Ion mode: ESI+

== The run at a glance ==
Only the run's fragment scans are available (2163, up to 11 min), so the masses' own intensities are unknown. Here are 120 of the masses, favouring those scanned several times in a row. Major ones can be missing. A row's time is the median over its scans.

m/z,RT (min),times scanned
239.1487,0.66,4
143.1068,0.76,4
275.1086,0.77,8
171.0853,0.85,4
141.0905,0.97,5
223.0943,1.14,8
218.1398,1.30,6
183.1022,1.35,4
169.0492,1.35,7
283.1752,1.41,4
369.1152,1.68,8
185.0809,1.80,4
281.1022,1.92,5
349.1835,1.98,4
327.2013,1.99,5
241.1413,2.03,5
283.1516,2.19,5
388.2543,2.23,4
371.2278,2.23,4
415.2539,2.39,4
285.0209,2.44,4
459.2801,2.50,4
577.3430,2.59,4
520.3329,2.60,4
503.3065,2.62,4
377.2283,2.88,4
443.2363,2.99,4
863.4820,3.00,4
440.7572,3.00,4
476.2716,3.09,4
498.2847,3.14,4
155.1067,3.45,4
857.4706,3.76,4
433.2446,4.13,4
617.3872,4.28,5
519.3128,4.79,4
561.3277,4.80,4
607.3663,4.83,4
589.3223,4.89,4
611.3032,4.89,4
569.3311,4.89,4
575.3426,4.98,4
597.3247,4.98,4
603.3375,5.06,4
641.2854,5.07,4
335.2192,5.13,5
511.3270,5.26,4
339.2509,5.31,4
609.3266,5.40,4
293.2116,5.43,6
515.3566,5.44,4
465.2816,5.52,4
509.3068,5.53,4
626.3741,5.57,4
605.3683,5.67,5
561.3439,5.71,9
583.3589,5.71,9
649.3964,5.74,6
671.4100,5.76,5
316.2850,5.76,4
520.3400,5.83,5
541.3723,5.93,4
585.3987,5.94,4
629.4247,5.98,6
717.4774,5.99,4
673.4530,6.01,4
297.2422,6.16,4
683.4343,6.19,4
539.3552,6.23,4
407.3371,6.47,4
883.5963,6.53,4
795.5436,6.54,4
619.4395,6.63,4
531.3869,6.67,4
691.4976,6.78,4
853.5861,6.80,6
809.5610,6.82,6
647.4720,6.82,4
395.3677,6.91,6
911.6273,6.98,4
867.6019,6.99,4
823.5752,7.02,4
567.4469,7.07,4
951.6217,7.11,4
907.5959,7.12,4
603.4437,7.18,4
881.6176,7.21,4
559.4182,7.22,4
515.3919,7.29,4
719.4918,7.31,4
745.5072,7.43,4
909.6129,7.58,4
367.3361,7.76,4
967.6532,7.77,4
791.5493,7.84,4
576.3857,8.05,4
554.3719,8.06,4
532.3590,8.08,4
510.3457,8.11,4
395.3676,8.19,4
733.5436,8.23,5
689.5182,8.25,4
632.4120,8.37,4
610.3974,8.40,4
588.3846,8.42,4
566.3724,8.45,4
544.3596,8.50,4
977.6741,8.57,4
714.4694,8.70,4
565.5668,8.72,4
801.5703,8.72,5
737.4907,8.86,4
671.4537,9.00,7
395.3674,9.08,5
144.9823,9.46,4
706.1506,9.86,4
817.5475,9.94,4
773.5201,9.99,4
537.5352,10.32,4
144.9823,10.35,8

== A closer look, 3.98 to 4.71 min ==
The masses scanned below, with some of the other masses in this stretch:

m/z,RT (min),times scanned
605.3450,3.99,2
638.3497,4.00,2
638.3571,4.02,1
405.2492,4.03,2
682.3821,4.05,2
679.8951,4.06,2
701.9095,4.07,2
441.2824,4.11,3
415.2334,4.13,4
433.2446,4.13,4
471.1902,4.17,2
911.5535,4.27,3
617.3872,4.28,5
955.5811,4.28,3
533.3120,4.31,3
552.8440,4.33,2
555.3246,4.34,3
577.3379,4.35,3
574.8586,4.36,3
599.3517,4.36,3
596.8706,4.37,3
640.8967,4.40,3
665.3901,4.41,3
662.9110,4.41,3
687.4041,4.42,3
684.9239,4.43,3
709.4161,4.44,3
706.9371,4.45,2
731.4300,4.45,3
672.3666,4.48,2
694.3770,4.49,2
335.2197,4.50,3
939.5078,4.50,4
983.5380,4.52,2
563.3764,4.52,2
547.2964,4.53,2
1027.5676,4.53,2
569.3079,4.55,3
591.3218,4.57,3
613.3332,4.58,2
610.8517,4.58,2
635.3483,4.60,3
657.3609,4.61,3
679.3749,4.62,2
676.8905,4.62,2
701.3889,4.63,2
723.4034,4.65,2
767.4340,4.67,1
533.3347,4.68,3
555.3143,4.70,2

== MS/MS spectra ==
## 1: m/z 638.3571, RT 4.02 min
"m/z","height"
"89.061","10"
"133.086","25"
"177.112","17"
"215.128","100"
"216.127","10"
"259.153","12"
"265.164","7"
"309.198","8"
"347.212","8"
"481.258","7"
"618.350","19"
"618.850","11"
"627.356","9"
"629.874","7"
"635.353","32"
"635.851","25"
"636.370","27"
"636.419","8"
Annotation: Neutral losses: HF to 618.350. Formula: undetermined. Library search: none.

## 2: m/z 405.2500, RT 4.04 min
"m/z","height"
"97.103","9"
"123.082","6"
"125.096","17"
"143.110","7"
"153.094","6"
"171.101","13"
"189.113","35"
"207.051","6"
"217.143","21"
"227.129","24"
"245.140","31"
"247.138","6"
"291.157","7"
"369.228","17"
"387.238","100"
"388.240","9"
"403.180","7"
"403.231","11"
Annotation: Ion formula probably C20H37O8+. This scan alone may not settle the call. Estimated probability 0.74.
Peaks:
- 387.238 C20H35O7+
- 369.228 C20H33O6+
- 291.157 C17H23O4+
- 217.143 C11H21O4+
- 171.101 C9H15O3+
- 125.096 C8H13O+

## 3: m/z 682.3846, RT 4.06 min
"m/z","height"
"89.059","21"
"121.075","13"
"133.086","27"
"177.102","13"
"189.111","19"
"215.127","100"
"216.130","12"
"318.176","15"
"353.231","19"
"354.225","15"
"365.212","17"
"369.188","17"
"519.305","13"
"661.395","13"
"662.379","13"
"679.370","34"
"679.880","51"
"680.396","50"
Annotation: Neutral losses: HF to 662.379. Small ions: 121.075 C7H9N2+. Formula: undetermined. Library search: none.

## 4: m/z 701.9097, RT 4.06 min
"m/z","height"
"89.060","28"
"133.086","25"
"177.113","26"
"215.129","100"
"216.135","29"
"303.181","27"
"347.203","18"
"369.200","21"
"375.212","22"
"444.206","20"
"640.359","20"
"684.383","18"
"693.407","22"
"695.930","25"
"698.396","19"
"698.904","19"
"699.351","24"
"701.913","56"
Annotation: Small ions: 89.060 C4H9O2+. Often a marker: 89.060 (polyethylene glycol unit); isomers are possible. Formula: undetermined. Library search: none.

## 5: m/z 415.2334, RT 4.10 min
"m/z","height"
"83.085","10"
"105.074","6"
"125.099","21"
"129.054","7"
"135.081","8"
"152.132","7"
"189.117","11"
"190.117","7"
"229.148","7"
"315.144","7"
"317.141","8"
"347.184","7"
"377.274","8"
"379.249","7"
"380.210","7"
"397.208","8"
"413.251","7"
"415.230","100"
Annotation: Small ions: 129.054 C6H9O3+, 83.085 C6H11+. Formula: undetermined. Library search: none.

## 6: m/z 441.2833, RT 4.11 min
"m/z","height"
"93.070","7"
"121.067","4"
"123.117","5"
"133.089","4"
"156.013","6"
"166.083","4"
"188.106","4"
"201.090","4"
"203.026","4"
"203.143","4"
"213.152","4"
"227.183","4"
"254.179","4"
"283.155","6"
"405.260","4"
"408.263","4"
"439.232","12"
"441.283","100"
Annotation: Neutral losses: 2 H2O to 405.260. Small ions: 123.117 C9H15+, 93.070 C7H9+. Formula: undetermined. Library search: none.

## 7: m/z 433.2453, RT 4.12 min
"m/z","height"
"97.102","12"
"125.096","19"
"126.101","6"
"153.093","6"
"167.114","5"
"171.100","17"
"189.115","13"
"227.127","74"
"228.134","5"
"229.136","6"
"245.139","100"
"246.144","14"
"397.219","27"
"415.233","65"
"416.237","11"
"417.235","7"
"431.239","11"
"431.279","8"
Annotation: Ion formula probably C21H37O9+. This scan alone may not settle the call. Estimated probability 0.70.
Peaks:
- 415.233 C21H35O8+
- 245.139 C12H21O5+
- 227.127 C12H19O4+
- 125.096 C8H13O+

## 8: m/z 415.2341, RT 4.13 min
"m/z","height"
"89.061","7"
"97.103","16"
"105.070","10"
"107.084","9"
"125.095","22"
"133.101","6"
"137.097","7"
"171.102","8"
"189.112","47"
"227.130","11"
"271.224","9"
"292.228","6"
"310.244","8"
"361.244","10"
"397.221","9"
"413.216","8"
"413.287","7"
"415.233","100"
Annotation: Ion formula probably C21H35O8+. This scan alone may not settle the call.

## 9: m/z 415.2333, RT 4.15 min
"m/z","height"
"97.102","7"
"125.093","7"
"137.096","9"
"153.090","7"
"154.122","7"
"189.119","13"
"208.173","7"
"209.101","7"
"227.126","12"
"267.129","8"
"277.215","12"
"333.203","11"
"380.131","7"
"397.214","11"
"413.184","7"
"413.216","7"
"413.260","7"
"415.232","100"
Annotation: Ion formula probably C22H31N4O4+. This scan alone may not settle the call.

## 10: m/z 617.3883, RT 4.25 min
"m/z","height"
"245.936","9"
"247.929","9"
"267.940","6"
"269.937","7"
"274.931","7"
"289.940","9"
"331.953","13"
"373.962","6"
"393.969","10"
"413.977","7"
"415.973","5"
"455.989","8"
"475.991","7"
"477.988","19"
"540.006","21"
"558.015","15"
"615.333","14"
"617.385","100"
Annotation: Ion formula probably C30H58NaO11+. This scan alone may not settle the call.

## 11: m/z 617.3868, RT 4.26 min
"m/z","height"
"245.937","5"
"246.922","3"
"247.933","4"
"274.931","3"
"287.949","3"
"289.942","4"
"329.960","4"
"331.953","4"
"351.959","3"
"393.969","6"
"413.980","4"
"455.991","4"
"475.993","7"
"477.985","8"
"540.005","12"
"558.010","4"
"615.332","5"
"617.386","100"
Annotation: Ion formula probably C30H58NaO11+. This scan alone may not settle the call.

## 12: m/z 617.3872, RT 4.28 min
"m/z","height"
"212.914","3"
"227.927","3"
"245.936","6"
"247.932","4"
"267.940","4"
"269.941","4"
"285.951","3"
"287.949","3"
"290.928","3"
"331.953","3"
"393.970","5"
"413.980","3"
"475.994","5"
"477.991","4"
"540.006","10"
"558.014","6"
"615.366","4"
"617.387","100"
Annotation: Ion formula probably C30H58NaO11+. This scan alone may not settle the call.

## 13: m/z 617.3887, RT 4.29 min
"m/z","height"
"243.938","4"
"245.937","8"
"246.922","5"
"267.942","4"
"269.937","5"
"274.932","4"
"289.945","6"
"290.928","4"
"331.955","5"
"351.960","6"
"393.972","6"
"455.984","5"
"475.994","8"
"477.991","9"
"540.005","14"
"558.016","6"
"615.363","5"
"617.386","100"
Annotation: Ion formula probably C30H58NaO11+. This scan alone may not settle the call.

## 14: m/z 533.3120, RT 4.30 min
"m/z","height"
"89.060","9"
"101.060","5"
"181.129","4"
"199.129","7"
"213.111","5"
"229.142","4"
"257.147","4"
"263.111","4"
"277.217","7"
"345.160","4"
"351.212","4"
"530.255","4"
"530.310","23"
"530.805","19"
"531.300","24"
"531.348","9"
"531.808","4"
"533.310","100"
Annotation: Ion formula probably C30H45O8+. This scan alone may not settle the call.

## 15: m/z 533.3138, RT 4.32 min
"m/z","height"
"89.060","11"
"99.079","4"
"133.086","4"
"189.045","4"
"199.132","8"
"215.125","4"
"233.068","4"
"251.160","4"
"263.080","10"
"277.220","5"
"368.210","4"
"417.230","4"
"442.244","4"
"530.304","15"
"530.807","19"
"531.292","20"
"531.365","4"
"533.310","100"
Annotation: Small ions: 89.060 C4H9O2+. Often a marker: 89.060 (polyethylene glycol unit); isomers are possible. Formula: undetermined. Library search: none.

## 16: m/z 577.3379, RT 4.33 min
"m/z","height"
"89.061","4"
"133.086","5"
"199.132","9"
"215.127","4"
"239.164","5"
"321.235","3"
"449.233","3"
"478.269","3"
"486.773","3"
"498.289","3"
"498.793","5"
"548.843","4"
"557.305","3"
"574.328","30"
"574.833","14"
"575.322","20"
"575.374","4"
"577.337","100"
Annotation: Ion formula probably C32H49O9+. This scan alone may not settle the call.

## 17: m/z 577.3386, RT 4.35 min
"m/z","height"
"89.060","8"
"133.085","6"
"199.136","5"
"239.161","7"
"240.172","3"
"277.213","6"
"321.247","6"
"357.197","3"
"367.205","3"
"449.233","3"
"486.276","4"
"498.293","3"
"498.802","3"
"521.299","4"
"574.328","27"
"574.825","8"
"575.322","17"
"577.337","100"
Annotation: Ion formula probably C32H49O9+. This scan alone may not settle the call.

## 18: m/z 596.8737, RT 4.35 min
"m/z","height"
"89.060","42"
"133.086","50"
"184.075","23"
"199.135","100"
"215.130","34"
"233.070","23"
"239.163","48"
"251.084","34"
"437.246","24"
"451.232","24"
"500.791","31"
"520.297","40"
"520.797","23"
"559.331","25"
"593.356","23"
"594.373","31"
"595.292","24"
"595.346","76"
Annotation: Small ions: 89.060 C4H9O2+. Often a marker: 89.060 (polyethylene glycol unit); isomers are possible. Formula: undetermined. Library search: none.

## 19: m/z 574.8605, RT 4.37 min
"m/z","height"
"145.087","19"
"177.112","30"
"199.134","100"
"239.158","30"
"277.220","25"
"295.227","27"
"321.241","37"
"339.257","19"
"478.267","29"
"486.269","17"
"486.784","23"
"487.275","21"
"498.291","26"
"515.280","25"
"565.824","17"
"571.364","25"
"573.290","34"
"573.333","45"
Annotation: Formula: undetermined. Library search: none.

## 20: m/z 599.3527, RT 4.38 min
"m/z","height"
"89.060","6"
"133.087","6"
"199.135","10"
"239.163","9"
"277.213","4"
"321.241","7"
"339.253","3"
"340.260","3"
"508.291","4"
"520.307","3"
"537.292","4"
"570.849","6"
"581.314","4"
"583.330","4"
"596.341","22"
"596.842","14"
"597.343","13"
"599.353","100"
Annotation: Neutral losses: C3H9NO2 to 508.291. Small ions: 89.060 C4H9O2+. Often a marker: 89.060 (polyethylene glycol unit); isomers are possible. Formula: undetermined. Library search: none.

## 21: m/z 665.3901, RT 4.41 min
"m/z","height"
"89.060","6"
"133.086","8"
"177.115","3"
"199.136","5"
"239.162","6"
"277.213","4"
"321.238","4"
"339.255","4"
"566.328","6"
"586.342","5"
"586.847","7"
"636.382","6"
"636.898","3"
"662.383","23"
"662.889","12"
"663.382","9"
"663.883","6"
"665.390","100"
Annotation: Small ions: 89.060 C4H9O2+. Often a marker: 89.060 (polyethylene glycol unit); isomers are possible. Formula: undetermined. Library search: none.

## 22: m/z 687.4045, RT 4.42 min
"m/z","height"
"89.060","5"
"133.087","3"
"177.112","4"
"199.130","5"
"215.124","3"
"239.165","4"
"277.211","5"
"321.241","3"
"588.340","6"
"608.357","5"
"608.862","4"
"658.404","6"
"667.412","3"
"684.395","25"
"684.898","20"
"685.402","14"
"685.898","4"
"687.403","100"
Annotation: Small ions: 89.060 C4H9O2+. Often a marker: 89.060 (polyethylene glycol unit); isomers are possible. Formula: undetermined. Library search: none.

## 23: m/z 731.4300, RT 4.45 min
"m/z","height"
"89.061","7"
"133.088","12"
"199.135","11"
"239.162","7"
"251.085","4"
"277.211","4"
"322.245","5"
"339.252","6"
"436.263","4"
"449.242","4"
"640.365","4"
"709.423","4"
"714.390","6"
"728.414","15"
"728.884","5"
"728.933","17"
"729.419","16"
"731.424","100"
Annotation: Neutral losses: C3H9NO2 to 640.365. Formula: undetermined. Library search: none.

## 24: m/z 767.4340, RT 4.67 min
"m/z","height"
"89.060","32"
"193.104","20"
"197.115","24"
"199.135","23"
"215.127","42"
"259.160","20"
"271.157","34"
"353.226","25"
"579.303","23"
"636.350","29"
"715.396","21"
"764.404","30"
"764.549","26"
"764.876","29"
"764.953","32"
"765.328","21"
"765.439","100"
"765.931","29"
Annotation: Small ions: 89.060 C4H9O2+. Often a marker: 89.060 (polyethylene glycol unit); isomers are possible. Formula: undetermined. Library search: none.

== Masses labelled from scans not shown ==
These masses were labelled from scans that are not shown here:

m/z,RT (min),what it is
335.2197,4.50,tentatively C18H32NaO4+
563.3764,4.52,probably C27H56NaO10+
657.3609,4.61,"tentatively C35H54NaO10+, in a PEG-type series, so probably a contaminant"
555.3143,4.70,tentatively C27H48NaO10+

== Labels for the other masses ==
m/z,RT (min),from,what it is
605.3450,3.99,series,"probably a PEG-type polymer or detergent, one of a series 44.026 Da apart in neutral mass"
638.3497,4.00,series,"probably a PEG-type polymer or detergent, one of a series 44.026 Da apart in neutral mass"
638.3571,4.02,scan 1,no label
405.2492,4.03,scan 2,tentatively C20H37O8+
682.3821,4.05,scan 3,no label
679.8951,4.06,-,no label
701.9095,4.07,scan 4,no label
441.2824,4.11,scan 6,no label
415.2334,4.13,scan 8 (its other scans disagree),tentatively C21H35O8+
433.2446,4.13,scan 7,tentatively C21H37O9+
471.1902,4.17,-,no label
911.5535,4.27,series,"probably a PEG-type polymer or detergent, one of a series 44.026 Da apart in neutral mass"
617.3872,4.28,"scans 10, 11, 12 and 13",tentatively C30H58NaO11+
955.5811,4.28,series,"probably a PEG-type polymer or detergent, one of a series 44.026 Da apart in neutral mass"
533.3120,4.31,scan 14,tentatively C30H45O8+
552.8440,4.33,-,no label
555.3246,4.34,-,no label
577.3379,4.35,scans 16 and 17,tentatively C32H49O9+
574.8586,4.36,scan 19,no label
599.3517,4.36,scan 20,no label
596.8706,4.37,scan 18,no label
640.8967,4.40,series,"probably a PEG-type polymer or detergent, one of a series 44.026 Da apart in neutral mass"
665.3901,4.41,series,"probably a PEG-type polymer or detergent, one of a series 44.026 Da apart in neutral mass"
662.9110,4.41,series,"probably a PEG-type polymer or detergent, one of a series 44.026 Da apart in neutral mass"
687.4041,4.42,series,"probably a PEG-type polymer or detergent, one of a series 44.026 Da apart in neutral mass"
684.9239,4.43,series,"probably a PEG-type polymer or detergent, one of a series 44.026 Da apart in neutral mass"
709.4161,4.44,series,"probably a PEG-type polymer or detergent, one of a series 44.026 Da apart in neutral mass"
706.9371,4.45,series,"probably a PEG-type polymer or detergent, one of a series 44.026 Da apart in neutral mass"
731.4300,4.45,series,"probably a PEG-type polymer or detergent, one of a series 44.026 Da apart in neutral mass"
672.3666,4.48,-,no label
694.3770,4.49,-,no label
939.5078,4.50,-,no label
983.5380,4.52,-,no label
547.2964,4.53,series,"probably a PEG-type polymer or detergent, one of a series 44.026 Da apart in neutral mass"
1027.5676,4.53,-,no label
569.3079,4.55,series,"probably a PEG-type polymer or detergent, one of a series 44.026 Da apart in neutral mass"
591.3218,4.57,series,"probably a PEG-type polymer or detergent, one of a series 44.026 Da apart in neutral mass"
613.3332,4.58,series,"probably a PEG-type polymer or detergent, one of a series 44.026 Da apart in neutral mass"
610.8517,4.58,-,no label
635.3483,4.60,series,"probably a PEG-type polymer or detergent, one of a series 44.026 Da apart in neutral mass"
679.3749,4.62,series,"probably a PEG-type polymer or detergent, one of a series 44.026 Da apart in neutral mass"
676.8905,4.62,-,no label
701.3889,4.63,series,"probably a PEG-type polymer or detergent, one of a series 44.026 Da apart in neutral mass"
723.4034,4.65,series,"probably a PEG-type polymer or detergent, one of a series 44.026 Da apart in neutral mass"
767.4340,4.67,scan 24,no label
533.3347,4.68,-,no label